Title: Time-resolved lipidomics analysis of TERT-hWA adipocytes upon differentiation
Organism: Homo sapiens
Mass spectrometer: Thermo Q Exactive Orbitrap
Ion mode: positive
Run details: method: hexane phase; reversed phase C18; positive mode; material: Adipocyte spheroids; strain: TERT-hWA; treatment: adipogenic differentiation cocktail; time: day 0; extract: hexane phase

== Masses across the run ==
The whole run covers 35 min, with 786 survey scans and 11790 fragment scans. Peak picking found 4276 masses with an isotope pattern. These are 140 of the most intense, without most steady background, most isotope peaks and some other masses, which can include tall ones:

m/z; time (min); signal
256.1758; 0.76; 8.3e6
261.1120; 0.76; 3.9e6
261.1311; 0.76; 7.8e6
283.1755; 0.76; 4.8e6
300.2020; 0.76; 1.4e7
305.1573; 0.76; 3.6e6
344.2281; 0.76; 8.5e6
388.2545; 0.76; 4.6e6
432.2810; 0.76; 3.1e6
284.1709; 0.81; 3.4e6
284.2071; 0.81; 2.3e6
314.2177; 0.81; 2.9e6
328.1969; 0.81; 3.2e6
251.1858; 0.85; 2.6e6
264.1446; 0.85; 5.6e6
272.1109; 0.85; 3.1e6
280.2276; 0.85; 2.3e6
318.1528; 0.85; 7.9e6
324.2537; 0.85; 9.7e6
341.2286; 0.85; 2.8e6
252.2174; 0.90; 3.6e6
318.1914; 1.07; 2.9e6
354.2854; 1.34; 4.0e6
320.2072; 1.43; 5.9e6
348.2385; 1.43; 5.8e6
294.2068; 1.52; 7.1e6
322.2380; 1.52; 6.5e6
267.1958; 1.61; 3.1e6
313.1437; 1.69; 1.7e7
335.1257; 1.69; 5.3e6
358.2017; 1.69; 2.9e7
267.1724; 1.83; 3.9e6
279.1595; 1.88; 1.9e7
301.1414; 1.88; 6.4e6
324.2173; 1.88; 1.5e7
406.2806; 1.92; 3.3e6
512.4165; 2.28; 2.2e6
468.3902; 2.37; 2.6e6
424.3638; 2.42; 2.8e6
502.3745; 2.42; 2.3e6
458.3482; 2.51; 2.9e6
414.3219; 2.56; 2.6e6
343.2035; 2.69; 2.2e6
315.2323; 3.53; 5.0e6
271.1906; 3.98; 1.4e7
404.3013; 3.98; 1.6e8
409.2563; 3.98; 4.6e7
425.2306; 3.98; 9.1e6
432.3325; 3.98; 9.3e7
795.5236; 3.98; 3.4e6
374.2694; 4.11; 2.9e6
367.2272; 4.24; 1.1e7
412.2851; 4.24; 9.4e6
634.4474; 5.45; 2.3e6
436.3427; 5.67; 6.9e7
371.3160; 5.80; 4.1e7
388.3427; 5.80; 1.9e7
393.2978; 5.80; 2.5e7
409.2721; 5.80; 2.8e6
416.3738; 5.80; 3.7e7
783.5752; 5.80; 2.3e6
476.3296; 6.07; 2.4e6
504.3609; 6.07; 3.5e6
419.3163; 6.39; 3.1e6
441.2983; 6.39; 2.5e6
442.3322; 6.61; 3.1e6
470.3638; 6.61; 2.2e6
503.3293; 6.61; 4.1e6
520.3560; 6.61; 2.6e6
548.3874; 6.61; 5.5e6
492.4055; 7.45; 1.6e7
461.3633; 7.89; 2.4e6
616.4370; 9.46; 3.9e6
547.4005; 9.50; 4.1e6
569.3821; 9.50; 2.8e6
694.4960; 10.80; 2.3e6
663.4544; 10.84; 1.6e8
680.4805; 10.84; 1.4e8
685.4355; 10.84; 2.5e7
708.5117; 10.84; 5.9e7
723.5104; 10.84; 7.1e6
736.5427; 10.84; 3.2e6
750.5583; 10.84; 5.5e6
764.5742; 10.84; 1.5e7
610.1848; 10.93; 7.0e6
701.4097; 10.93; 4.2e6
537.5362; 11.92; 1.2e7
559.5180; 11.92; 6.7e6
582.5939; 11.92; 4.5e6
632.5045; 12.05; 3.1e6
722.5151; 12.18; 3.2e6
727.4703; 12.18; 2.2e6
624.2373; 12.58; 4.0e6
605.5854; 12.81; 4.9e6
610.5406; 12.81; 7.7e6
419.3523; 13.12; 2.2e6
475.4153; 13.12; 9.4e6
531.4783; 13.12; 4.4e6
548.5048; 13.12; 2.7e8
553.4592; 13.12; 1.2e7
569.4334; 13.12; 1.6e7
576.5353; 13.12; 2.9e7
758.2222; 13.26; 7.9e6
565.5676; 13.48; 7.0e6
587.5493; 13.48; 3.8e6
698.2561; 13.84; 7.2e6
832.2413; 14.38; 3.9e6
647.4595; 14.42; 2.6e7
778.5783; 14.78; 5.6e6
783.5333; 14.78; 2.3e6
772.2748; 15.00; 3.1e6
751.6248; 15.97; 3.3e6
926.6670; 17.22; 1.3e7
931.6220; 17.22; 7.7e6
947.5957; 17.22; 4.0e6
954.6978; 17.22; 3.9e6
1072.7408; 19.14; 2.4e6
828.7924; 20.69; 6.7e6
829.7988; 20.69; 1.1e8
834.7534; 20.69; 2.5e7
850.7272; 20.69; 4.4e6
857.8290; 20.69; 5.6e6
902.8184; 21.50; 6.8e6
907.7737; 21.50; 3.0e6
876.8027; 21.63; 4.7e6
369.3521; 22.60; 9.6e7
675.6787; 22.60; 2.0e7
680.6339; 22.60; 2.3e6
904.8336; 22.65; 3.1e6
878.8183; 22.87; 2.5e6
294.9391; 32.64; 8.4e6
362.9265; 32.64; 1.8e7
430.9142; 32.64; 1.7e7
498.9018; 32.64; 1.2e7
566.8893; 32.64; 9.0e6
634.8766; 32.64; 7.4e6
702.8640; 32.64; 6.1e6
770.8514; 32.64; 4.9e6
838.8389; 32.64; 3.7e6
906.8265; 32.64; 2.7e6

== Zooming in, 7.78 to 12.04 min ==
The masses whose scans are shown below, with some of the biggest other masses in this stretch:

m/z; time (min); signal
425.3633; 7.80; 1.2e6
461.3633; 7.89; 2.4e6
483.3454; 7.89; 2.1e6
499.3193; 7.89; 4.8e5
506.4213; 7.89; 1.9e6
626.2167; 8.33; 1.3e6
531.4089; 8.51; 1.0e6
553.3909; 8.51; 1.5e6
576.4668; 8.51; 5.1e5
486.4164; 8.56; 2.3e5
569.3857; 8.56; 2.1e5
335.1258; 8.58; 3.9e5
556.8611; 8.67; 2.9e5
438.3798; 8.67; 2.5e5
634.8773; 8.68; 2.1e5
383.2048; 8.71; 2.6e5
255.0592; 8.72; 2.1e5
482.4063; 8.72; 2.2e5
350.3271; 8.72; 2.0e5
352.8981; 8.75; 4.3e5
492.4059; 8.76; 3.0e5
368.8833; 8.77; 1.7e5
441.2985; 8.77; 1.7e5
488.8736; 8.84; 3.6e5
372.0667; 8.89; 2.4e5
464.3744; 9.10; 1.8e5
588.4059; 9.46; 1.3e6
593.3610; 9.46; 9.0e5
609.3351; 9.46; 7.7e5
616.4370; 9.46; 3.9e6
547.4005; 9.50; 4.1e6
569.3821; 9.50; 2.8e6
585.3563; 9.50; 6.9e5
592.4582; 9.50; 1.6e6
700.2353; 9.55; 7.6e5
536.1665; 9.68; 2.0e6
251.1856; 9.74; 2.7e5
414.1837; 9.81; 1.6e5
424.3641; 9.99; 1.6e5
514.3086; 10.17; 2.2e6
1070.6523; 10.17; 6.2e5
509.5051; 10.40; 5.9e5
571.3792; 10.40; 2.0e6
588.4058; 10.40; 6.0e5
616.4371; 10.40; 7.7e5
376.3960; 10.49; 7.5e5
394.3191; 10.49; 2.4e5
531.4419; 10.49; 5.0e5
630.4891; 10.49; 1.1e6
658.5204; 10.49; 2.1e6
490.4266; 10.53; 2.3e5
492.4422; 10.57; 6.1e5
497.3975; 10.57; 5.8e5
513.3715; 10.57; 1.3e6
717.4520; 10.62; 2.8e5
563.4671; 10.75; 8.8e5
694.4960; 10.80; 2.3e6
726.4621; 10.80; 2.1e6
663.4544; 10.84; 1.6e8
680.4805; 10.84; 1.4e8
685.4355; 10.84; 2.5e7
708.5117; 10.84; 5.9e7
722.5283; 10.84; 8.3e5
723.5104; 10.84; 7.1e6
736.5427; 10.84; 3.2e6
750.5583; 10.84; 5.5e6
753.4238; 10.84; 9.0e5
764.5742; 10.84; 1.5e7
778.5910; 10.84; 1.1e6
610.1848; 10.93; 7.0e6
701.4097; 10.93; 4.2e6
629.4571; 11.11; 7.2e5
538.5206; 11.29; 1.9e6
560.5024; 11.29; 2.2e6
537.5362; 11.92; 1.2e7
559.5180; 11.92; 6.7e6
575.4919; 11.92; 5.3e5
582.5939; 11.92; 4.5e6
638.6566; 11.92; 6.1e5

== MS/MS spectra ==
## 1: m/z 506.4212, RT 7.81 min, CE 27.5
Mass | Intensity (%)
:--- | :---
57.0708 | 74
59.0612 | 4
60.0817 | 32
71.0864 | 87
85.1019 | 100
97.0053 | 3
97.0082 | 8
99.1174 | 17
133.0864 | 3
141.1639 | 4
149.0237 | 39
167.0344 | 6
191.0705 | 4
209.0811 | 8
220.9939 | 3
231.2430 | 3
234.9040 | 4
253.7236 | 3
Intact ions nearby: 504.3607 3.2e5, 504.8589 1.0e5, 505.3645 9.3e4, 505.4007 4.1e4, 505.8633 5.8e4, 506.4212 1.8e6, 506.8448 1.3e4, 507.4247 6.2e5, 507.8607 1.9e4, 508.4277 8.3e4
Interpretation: Composition C31H56NO4+; not identified further. Estimated probability 0.95.
Peak assignments:
209.0811 C11H13O4+
167.0344 C8H7O4+
149.0237 C8H5O3+
99.1174 C7H15+
85.1019 C6H13+
71.0864 C5H11+
57.0708 C4H9+

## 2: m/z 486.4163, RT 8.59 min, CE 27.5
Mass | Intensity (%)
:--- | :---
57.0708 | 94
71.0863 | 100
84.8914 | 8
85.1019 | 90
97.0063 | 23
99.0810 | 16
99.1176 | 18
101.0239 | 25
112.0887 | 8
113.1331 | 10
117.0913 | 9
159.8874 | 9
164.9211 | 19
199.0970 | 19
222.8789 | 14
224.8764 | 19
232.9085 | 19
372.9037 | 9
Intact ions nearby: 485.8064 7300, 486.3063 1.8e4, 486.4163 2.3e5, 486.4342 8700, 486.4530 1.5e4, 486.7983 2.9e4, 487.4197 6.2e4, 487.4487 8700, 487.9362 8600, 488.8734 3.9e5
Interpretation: C28H56NO5+; most likely C28H52O5 as [M+NH4]+. No structure assigned. Estimated probability 0.98.
Peak assignments:
199.0970 C10H15O4+
117.0913 C6H13O2+
113.1331 C8H17+
101.0239 C4H5O3+
99.1176 C7H15+
99.0810 C6H11O+
85.1019 C6H13+
71.0863 C5H11+
57.0708 C4H9+

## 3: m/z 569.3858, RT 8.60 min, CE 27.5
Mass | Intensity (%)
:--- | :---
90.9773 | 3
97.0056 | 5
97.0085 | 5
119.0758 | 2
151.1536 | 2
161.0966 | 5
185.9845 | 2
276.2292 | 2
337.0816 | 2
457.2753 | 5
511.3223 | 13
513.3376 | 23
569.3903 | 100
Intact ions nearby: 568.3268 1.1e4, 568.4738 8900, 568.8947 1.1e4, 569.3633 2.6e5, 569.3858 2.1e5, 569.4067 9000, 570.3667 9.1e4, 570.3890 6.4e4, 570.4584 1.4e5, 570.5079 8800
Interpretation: Tentative formulas, best first: C26H58N4O5PS+, score 0.28. The spectrum may be mixed.

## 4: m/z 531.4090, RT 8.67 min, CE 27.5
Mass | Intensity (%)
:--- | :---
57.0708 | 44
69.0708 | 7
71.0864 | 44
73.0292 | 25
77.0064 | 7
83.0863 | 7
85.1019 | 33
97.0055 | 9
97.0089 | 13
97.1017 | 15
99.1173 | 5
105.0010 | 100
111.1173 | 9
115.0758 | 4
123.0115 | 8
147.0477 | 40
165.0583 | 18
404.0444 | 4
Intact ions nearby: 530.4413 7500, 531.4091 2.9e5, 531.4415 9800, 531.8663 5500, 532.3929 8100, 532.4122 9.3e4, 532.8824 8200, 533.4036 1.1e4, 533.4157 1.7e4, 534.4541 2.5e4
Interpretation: Likely CCCCCCCCCCCCOC(=O)CCSCCC(=O)OCCCCCCC(O)CCCCC or a close isomer (C30H58O5S, [M+H]+). Estimated probability 0.82. Class: Carboxylic acids and derivatives.
Peak assignments:
165.0583 C6H13O3S+
147.0477 C6H11O2S+
123.0115 C3H7O3S+
115.0758 C6H11O2+
111.1173 C8H15+
105.0010 C3H5O2S+
99.1173 C7H15+
97.1017 C7H13+
85.1019 C6H13+
83.0863 C6H11+
77.0064 C2H5OS+
73.0292 C3H5O2+
71.0864 C5H11+
69.0708 C5H9+
57.0708 C4H9+

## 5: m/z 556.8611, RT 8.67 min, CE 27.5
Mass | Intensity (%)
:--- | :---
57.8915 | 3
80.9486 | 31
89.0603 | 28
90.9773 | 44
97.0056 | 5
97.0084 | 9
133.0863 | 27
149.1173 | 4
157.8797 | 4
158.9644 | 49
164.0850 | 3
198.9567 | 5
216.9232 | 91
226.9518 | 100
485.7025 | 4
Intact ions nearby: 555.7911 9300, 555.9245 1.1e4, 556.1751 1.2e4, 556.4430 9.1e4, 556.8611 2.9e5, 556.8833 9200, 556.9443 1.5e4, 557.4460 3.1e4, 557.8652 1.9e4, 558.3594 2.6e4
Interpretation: Reads as inorganic or metal-containing ion. Estimated probability 0.80.

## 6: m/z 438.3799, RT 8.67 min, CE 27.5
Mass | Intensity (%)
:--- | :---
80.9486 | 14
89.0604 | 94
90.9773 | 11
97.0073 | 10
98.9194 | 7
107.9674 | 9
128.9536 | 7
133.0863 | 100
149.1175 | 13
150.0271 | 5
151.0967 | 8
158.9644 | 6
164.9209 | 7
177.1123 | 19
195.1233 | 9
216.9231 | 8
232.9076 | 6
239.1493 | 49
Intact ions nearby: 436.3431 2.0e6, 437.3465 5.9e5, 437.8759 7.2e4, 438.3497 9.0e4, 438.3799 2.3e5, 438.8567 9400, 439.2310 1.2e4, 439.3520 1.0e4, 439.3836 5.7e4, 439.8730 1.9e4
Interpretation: C23H52NO6+; most likely C23H48O6 as [M+NH4]+. No structure assigned. Estimated probability 0.86. Class: Organooxygen compounds.
Peak assignments:
239.1493 C10H23O6+
195.1233 C8H19O5+
151.0967 C6H15O4+
149.1175 C7H17O3+
Possible structures for C23H48O6 [M+NH4]+ (probability):
2-[2-[2-[2-(2-tridecoxyethoxy)ethoxy]ethoxy]ethoxy]ethanol, CCCCCCCCCCCCCOCCOCCOCCOCCOCCO (0.13)
CCCCCCCCCCCC(C)OCCOCCOCCOCCOCCO (in silico) (0.08)
CCCCCCCC(CCCCC)OCCOCCOCCOCCOCCO (0.03)
something else (0.76)

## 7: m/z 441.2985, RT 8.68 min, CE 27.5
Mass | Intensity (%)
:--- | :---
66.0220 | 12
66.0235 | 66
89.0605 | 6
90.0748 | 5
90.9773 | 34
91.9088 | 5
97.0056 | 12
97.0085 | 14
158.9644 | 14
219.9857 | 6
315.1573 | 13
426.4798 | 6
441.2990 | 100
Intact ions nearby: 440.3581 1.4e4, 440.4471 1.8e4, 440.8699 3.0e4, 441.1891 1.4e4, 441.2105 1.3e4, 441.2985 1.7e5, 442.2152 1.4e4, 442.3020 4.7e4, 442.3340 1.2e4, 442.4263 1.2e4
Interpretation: Composition C26H42NaO4+; not identified further. A better scan would help confirm this. Much of the strong signal is not assigned to this ion.

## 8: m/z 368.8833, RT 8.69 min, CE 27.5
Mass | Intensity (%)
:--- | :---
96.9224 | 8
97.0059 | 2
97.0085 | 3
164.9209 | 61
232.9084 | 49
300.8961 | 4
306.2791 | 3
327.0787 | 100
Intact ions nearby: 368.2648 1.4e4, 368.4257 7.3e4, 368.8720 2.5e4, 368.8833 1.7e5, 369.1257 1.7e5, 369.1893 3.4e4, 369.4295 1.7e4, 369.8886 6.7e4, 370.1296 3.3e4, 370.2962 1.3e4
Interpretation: Reads as inorganic or metal-containing ion. Estimated probability 0.80. The spectrum may be mixed.

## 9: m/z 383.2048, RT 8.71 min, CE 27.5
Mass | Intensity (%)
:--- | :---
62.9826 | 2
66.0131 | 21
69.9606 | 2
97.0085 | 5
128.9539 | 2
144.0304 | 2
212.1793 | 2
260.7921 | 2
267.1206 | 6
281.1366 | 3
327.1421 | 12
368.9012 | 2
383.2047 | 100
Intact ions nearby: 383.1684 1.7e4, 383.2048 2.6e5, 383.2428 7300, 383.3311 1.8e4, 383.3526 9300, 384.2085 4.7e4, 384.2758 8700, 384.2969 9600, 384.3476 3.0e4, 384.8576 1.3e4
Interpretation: Composition C18H32NaO7+; not identified further. A better scan would help confirm this.

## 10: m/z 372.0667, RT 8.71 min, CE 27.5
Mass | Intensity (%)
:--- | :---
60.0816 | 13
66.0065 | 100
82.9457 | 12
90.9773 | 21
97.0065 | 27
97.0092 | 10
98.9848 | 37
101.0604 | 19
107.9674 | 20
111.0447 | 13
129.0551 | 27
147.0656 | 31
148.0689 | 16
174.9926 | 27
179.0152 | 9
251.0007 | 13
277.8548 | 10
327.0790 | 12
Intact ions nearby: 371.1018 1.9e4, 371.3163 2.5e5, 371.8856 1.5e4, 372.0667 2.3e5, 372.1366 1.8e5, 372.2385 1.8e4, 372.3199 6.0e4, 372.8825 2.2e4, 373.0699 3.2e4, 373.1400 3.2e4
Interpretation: By mass alone: 147.0656 C6H11O4+, 129.0551 C6H9O3+, 111.0447 C6H7O2+, 101.0604 C5H9O2+. The spectrum may be mixed.

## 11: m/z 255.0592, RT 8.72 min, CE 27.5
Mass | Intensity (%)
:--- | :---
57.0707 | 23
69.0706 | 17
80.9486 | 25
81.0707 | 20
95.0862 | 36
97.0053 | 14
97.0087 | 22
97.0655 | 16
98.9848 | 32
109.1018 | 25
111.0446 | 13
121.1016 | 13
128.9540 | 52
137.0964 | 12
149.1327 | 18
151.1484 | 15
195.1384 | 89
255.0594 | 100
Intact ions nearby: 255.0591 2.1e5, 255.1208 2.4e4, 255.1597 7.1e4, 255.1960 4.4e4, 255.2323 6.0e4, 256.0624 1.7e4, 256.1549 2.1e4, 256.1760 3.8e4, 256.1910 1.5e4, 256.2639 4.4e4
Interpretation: Unknown. The spectrum may be mixed.

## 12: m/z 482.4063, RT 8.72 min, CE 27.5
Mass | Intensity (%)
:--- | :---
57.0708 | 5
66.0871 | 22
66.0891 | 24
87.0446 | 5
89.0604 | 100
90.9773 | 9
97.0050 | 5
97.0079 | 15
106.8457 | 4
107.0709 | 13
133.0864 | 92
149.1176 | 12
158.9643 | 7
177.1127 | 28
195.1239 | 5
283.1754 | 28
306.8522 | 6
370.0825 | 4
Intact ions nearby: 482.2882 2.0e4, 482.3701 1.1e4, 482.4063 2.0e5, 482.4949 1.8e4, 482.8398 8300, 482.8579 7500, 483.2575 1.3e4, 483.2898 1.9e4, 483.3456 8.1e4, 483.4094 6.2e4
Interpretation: C25H56NO7+; most likely C25H52O7 as [M+NH4]+. No structure assigned. Estimated probability 0.87. Class: Organooxygen compounds.
Peak assignments:
283.1754 C12H27O7+
195.1239 C8H19O5+
149.1176 C7H17O3+
107.0709 C4H11O3+
87.0446 C4H7O2+
57.0708 C4H9+
Possible structures for C25H52O7 [M+NH4]+ (probability):
CCCCCCCCCCCCCOCCOCCOCCOCCOCCOCCO (0.27)
CCCCCCCCCCCC(C)OCCOCCOCCOCCOCCOCCO (in silico) (0.08)
something else (0.65)

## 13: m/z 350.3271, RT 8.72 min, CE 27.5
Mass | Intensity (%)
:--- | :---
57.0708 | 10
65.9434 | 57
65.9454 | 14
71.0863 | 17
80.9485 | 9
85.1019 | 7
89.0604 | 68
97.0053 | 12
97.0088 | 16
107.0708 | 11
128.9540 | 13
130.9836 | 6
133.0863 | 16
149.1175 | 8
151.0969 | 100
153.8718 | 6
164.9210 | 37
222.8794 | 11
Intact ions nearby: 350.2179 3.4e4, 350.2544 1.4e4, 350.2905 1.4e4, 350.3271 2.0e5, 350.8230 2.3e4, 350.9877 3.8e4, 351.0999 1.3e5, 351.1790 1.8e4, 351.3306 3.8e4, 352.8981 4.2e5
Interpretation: C19H44NO4+; most likely C19H40O4 as [M+NH4]+. No structure assigned. Estimated probability 0.89. Class: Organooxygen compounds.
Peak assignments:
151.0969 C6H15O4+
149.1175 C7H17O3+
107.0708 C4H11O3+
85.1019 C6H13+
71.0863 C5H11+
57.0708 C4H9+
Possible structures for C19H40O4 [M+NH4]+ (probability):
2-[2-(2-tridecoxyethoxy)ethoxy]ethanol, CCCCCCCCCCCCCOCCOCCOCCO (0.49)
2-[2-(2-tridecan-2-yloxyethoxy)ethoxy]ethanol, CCCCCCCCCCCC(C)OCCOCCOCCO (0.05)
something else (0.46)

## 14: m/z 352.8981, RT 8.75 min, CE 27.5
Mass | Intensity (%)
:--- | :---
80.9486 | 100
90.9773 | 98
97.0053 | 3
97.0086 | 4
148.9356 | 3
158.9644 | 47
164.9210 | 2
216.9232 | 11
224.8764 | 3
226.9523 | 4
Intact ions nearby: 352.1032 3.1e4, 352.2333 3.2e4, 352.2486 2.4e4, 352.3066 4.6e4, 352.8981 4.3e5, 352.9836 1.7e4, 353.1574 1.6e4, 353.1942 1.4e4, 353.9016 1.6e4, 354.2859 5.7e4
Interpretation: Reads as inorganic or metal-containing ion. Estimated probability 0.80.

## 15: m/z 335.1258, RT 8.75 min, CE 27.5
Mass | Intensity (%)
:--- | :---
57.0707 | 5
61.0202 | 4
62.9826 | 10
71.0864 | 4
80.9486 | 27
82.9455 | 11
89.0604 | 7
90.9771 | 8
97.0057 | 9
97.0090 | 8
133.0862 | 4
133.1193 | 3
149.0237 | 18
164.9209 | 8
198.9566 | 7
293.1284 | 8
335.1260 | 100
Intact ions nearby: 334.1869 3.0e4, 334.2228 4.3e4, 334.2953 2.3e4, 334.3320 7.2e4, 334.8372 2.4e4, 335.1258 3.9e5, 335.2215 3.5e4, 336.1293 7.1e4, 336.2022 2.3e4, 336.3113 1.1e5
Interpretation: Composition C19H20NaO4+; not identified further. This ion alone may not settle the call.

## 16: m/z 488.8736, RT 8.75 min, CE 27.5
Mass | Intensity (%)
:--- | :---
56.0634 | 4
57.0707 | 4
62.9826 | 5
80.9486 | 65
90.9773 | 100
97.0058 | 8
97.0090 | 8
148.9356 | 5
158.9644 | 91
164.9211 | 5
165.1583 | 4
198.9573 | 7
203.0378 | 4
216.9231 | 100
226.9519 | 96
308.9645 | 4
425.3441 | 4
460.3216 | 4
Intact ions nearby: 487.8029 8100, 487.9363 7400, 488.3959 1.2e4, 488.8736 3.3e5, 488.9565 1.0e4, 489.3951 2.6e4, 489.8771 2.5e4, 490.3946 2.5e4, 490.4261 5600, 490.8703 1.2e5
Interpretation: Reads as inorganic or metal-containing ion. Estimated probability 0.80.

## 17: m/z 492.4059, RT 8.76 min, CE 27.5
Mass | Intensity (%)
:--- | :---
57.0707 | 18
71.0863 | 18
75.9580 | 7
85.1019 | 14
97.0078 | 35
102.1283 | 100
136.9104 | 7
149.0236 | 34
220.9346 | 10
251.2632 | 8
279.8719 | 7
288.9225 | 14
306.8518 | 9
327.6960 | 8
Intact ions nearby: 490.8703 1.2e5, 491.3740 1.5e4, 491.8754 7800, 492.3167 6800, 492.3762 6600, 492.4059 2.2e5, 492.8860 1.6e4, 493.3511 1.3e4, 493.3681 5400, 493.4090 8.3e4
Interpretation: Ion formula probably C30H54NO4+. Estimated probability 0.90. Class: Benzene and substituted derivatives.
Peak assignments:
149.0236 C8H5O3+
85.1019 C6H13+
71.0863 C5H11+
57.0707 C4H9+

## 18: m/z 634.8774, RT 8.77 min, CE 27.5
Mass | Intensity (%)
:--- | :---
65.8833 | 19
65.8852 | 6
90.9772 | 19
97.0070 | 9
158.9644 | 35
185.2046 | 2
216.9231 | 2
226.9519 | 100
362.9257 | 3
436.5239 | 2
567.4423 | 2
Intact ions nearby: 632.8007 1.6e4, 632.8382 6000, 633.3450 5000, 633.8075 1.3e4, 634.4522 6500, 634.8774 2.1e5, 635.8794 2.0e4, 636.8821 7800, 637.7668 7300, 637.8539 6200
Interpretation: Reads as salt cluster ion. Estimated probability 0.80.

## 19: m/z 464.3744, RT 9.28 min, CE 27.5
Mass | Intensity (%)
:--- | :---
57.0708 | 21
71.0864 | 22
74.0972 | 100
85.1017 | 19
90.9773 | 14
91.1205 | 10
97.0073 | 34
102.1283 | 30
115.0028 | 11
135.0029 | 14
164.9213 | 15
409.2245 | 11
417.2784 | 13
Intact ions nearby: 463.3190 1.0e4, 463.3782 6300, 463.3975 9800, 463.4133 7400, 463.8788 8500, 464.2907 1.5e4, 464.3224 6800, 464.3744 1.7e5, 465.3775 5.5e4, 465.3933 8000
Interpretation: Ion formula probably C28H50NO4+. Estimated probability 0.81.
Peak assignments:
115.0028 C4H3O4+
85.1017 C6H13+
71.0864 C5H11+
57.0708 C4H9+

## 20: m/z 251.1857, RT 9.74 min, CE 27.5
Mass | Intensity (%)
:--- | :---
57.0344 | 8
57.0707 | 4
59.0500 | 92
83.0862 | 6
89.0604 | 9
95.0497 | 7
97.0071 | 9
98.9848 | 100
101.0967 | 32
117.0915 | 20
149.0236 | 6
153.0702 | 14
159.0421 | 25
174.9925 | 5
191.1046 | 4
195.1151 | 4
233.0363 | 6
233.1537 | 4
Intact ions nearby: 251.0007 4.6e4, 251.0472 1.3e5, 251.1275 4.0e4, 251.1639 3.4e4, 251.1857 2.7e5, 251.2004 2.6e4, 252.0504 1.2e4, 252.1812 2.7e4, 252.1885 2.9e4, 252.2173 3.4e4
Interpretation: C12H27O5+; most likely C12H26O5 as [M+H]+. No structure assigned. Estimated probability 0.98. Class: Organooxygen compounds. The spectrum may be mixed.
Peak assignments:
117.0915 C6H13O2+
101.0967 C6H13O+
95.0497 C6H7O+
89.0604 C4H9O2+
83.0862 C6H11+
59.0500 C3H7O+
57.0707 C4H9+
57.0344 C3H5O+
Possible structures for C12H26O5 [M+H]+ (probability):
Tetrapropylene glycol, CC(O)COC(C)COC(C)COC(C)CO (0.31)
1-[2-[2-(2-hydroxypropoxy)propoxy]propoxy]propan-2-ol, CC(O)COCC(C)OCC(C)OCC(C)O (0.06)
3-[3-[3-(3-hydroxypropoxy)propoxy]propoxy]propan-1-ol, OCCCOCCCOCCCOCCCO (0.05)
CC(O)COC(C)COCC(C)OCC(C)O (0.03)
something else (0.55)

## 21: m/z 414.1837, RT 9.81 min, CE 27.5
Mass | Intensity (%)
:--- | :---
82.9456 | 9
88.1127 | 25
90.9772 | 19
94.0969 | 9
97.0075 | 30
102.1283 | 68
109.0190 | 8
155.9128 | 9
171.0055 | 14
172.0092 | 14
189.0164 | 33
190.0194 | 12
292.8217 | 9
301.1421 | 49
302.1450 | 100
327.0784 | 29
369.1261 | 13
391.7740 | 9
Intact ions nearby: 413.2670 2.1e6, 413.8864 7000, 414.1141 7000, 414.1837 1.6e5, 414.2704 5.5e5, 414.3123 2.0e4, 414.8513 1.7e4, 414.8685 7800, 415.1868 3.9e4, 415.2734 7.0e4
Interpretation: By mass alone: 102.1283 C6H16N+, 88.1127 C5H14N+. The spectrum may be mixed.

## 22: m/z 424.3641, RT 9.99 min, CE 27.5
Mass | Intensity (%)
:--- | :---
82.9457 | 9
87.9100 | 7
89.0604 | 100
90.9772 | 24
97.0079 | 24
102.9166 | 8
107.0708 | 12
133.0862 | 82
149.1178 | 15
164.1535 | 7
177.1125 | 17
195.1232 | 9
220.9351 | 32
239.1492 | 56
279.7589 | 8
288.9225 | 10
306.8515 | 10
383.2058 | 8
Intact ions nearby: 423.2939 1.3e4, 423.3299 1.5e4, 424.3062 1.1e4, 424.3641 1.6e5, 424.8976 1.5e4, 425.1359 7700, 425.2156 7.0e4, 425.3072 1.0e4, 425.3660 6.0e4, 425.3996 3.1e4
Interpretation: Tentatively Laureth-5, CCCCCCCCCCCCOCCOCCOCCOCCOCCO or a related isomer (C22H46O6, [M+NH4]+). Estimated probability 0.58. Class: Organooxygen compounds.
Peak assignments:
239.1492 C10H23O6+
195.1232 C8H19O5+
149.1178 C7H17O3+
107.0708 C4H11O3+

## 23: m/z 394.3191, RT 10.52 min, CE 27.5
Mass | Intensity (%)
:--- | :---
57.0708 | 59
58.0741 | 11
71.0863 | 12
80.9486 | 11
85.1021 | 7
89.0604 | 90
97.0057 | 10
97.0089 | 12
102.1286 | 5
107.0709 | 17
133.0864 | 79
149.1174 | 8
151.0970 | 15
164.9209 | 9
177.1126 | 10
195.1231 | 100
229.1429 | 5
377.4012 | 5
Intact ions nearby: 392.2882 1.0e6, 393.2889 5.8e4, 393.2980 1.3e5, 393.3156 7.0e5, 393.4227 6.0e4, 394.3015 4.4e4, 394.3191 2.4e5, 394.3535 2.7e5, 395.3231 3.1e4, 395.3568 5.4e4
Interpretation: By mass alone: 151.0970 C6H15O4+, 149.1174 C7H17O3+, 133.0864 C6H13O3+, 107.0709 C4H11O3+. The spectrum may be mixed.

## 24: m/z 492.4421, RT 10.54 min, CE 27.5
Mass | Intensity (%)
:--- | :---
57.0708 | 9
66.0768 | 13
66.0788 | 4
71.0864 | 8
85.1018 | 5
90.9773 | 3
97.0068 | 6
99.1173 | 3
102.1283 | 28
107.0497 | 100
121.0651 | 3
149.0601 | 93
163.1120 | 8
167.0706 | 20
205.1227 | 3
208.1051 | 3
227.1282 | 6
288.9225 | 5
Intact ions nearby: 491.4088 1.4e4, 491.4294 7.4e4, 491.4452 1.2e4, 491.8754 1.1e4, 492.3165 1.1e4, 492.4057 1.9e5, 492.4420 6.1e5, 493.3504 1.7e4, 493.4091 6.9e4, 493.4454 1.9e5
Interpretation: Composition C31H58NO3+; not identified further. Estimated probability 0.94. Class: Fatty Acyls.
Peak assignments:
167.0706 C9H11O3+
163.1120 C11H15O+
149.0601 C9H9O2+
107.0497 C7H7O+
85.1018 C6H13+
71.0864 C5H11+
57.0708 C4H9+

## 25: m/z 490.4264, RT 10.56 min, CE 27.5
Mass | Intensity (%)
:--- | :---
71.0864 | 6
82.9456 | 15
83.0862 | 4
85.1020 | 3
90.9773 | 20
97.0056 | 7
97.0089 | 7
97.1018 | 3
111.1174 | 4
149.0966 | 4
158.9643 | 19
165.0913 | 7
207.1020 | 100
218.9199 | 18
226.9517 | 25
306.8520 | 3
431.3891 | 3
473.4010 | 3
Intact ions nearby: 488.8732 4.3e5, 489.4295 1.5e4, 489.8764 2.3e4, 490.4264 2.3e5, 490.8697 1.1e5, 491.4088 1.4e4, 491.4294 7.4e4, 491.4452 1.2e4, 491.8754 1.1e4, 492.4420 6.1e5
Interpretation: alpha-TOCHOPHERYL ACETATE, CC(=O)Oc1c(C)c(C)c2c(c1C)CCC(C)(CCCC(C)CCCC(C)CCCC(C)C)O2 or a close isomer (C31H52O3, [M+NH4]+). Estimated probability 0.92. Class: Prenol lipids. A better scan would help confirm this.
Peak assignments:
207.1020 C12H15O3+
165.0913 C10H13O2+
149.0966 C10H13O+
83.0862 C6H11+
71.0864 C5H11+
Possible structures for C31H52O3 [M+NH4]+ (probability):
alpha-TOCHOPHERYL ACETATE, CC(=O)Oc1c(C)c(C)c2c(c1C)CCC(C)(CCCC(C)CCCC(C)CCCC(C)C)O2 (0.21)
CC(=O)Oc1c(C)c(C)c(O)c(CCC(C)=CCCC(C)CCCC(C)CCCC(C)C)c1C (0.10)
CC(=O)Oc1c(C)c(C)c2c(c1C)CCC(C)(CCCCC(C)CCCC(C)CCC(C)C)O2 (0.08)
CCCCCCCCCCCCCCCCC1(C)CCc2c(C)c(OC(C)=O)c(C)c(C)c2O1 (0.06)
CCC(C)CCCC(C)CCCC(C)CCC1(C)CCc2c(C)c(OC(C)=O)c(C)c(C)c2O1 (0.04)
something else (0.51)

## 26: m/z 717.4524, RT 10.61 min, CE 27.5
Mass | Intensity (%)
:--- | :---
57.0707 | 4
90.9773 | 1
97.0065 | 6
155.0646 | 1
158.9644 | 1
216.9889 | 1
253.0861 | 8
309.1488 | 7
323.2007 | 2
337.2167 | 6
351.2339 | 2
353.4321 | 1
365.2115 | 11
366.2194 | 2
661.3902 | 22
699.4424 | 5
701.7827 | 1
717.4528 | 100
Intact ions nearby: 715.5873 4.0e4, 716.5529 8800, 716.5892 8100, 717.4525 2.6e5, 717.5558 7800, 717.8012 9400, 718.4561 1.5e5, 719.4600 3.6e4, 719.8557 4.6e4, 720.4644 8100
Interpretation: Precursor loses H2O to 699.4424, C4H8 to 661.3902.

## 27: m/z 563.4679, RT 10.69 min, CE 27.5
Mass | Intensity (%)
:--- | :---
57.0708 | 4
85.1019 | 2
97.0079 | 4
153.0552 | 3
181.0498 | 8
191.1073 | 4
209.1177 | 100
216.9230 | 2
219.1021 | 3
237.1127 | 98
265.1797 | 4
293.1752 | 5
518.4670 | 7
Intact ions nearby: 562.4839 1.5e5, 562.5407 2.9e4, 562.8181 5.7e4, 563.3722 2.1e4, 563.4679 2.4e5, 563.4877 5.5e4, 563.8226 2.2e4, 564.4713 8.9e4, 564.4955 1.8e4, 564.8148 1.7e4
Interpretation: C35H63O5+; most likely C35H62O5 as [M+H]+. No structure assigned. Estimated probability 0.96.
Peak assignments:
293.1752 C17H25O4+
237.1127 C13H17O4+
209.1177 C12H17O3+
181.0498 C9H9O4+

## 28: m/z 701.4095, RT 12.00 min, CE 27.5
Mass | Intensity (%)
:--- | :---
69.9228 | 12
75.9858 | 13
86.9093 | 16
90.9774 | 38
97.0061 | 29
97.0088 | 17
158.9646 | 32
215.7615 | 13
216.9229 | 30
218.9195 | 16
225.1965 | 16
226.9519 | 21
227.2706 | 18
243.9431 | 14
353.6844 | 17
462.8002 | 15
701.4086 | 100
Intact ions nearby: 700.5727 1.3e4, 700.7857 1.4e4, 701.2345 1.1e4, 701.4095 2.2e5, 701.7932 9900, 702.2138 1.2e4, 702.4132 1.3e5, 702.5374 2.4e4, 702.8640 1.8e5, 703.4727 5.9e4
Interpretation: Ion formula probably C42H63KO4P+. This ion alone may not settle the call. Much of the strong signal is not assigned to this ion.

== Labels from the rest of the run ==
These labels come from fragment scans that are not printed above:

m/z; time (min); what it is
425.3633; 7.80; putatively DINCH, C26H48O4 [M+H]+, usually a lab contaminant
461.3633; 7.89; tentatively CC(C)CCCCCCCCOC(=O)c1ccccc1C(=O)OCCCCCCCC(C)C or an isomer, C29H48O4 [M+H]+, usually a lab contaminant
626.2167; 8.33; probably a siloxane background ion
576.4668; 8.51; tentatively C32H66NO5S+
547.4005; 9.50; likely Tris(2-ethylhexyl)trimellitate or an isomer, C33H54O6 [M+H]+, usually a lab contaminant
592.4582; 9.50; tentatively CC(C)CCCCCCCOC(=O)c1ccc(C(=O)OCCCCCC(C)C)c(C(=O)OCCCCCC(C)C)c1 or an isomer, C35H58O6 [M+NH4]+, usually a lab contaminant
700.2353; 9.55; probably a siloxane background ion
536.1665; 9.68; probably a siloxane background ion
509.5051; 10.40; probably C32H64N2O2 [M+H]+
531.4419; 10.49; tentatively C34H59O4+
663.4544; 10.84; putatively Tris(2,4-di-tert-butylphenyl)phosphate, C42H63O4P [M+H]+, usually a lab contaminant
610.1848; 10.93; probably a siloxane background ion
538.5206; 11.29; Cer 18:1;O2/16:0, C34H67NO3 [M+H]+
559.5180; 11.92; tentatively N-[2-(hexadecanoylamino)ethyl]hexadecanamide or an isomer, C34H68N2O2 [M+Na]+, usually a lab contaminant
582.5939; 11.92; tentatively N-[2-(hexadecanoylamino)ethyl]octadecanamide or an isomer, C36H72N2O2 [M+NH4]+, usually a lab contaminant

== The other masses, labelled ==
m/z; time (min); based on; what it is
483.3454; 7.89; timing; probably [M+Na]+ of the molecule that gives 461.3633 (C29H48O4), usually a lab contaminant
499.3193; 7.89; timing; probably [M+K]+ of the molecule that gives 461.3633 (C29H48O4), usually a lab contaminant
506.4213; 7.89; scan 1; C31H56NO4+
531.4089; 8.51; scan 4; likely CCCCCCCCCCCCOC(=O)CCSCCC(=O)OCCCCCCC(O)CCCCC or an isomer, C30H58O5S [M+H]+, usually a lab contaminant
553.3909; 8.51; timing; probably [M+Na]+ of the molecule that gives 531.4089 (likely CCCCCCCCCCCCOC(=O)CCSCCC(=O)OCCCCCCC(O)CCCCC or an isomer), usually a lab contaminant
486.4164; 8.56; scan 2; probably C28H52O5 [M+NH4]+
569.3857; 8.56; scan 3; unknown
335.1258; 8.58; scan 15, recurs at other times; probably C19H20NaO4+ (perhaps background, or a peak's tail)
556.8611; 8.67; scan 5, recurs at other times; probably an inorganic or metal-containing ion (perhaps background, or a peak's tail)
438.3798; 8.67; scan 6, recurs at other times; probably C23H48O6 [M+NH4]+ (perhaps background, or a peak's tail)
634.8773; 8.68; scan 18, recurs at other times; probably a salt cluster ion (perhaps background, or a peak's tail)
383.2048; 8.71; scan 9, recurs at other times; probably C18H32NaO7+ (perhaps background, or a peak's tail)
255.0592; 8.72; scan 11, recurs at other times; unknown (perhaps background, or a peak's tail)
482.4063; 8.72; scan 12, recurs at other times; probably C25H52O7 [M+NH4]+ (perhaps background, or a peak's tail)
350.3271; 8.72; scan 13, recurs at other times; probably C19H40O4 [M+NH4]+ (perhaps background, or a peak's tail)
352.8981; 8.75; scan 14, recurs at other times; probably an inorganic or metal-containing ion (perhaps background, or a peak's tail)
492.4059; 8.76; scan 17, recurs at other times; tentatively C30H54NO4+ (perhaps background, or a peak's tail)
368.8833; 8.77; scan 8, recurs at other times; probably an inorganic or metal-containing ion (perhaps background, or a peak's tail)
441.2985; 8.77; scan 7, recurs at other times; probably C26H42NaO4+ (the spectrum may be mixed) (perhaps background, or a peak's tail)
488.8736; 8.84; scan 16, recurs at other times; probably an inorganic or metal-containing ion (perhaps background, or a peak's tail)
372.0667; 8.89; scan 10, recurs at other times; unknown (perhaps background, or a peak's tail)
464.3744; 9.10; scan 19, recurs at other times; tentatively C28H50NO4+ (perhaps background, or a peak's tail)
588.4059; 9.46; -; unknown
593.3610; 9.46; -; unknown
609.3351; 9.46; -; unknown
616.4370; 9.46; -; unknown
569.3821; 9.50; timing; probably [M+Na]+ of the molecule that gives 547.4005 (likely Tris(2-ethylhexyl)trimellitate or an isomer), usually a lab contaminant
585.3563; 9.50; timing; probably [M+K]+ of the molecule that gives 547.4005 (likely Tris(2-ethylhexyl)trimellitate or an isomer), usually a lab contaminant
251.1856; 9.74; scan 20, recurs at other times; probably C12H26O5 [M+H]+ (the spectrum may be mixed) (perhaps background, or a peak's tail)
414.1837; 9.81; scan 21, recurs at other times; unknown (perhaps background, or a peak's tail)
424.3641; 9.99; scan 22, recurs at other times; tentatively Laureth-5 or an isomer, C22H46O6 [M+NH4]+, usually a lab contaminant (perhaps background, or a peak's tail)
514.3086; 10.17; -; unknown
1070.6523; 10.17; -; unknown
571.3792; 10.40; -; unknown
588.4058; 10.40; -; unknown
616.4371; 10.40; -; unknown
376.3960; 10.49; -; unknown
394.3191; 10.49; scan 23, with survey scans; probably an isotope peak of 393.3156
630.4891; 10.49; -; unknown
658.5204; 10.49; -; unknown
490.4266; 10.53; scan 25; likely alpha-TOCHOPHERYL ACETATE or an isomer, C31H52O3 [M+NH4]+
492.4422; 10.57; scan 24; C31H58NO3+, which with 497.3975 and 513.3715 fits [M+NH4]+ of C31H54O3
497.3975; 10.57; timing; probably [M+Na]+ of the molecule that gives 492.4422 (C31H54O3)
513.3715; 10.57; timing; probably [M+K]+ of the molecule that gives 492.4422 (C31H54O3)
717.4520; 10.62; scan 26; unknown
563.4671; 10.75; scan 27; probably C35H62O5 [M+H]+
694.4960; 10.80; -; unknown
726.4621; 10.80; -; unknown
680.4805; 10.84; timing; probably [M+NH4]+ of the molecule that gives 663.4544 (putatively Tris(2,4-di-tert-butylphenyl)phosphate), usually a lab contaminant
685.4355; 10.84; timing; probably [M+Na]+ of the molecule that gives 663.4544 (putatively Tris(2,4-di-tert-butylphenyl)phosphate), usually a lab contaminant
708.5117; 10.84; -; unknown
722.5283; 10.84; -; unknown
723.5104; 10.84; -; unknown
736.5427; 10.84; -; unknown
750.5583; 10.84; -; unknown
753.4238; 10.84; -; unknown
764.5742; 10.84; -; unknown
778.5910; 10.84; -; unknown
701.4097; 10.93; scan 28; tentatively C42H63KO4P+ (the spectrum may be mixed)
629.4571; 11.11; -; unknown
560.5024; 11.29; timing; probably [M+Na]+ of the molecule that gives 538.5206 (Cer 18:1;O2/16:0)
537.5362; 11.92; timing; probably [M+H]+ of the molecule that gives 559.5180 (tentatively N-[2-(hexadecanoylamino)ethyl]hexadecanamide or an isomer), usually a lab contaminant
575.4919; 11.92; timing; probably [M+K]+ of the molecule that gives 559.5180 (tentatively N-[2-(hexadecanoylamino)ethyl]hexadecanamide or an isomer), usually a lab contaminant
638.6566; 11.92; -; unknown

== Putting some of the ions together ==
- At 7.89 min, 3 masses probably come from one molecule, tentatively CC(C)CCCCCCCCOC(=O)c1ccccc1C(=O)OCCCCCCCC(C)C or an isomer (C29H48O4), usually a lab contaminant: 461.3633 [M+H]+, 483.3454 [M+Na]+ and 499.3193 [M+K]+.
- At 8.51 min, 2 masses probably come from one molecule, likely CCCCCCCCCCCCOC(=O)CCSCCC(=O)OCCCCCCC(O)CCCCC or an isomer (C30H58O5S), usually a lab contaminant: 531.4089 [M+H]+ and 553.3909 [M+Na]+.
- At 9.50 min, 3 masses probably come from one molecule, likely Tris(2-ethylhexyl)trimellitate or an isomer (C33H54O6), usually a lab contaminant: 547.4005 [M+H]+, 569.3821 [M+Na]+ and 585.3563 [M+K]+.
- At 10.57 min, 3 masses probably come from one molecule, C31H54O3: 492.4422 [M+NH4]+, 497.3975 [M+Na]+ and 513.3715 [M+K]+.
- At 10.84 min, 3 masses probably come from one molecule, putatively Tris(2,4-di-tert-butylphenyl)phosphate (C42H63O4P), usually a lab contaminant: 663.4544 [M+H]+, 685.4355 [M+Na]+ and 680.4805 [M+NH4]+.
- At 11.29 min, 2 masses probably come from one molecule, Cer 18:1;O2/16:0 (C34H67NO3): 538.5206 [M+H]+ and 560.5024 [M+Na]+.
- At 11.92 min, 3 masses probably come from one molecule, tentatively N-[2-(hexadecanoylamino)ethyl]hexadecanamide or an isomer (C34H68N2O2), usually a lab contaminant: 559.5180 [M+Na]+, 537.5362 [M+H]+ and 575.4919 [M+K]+.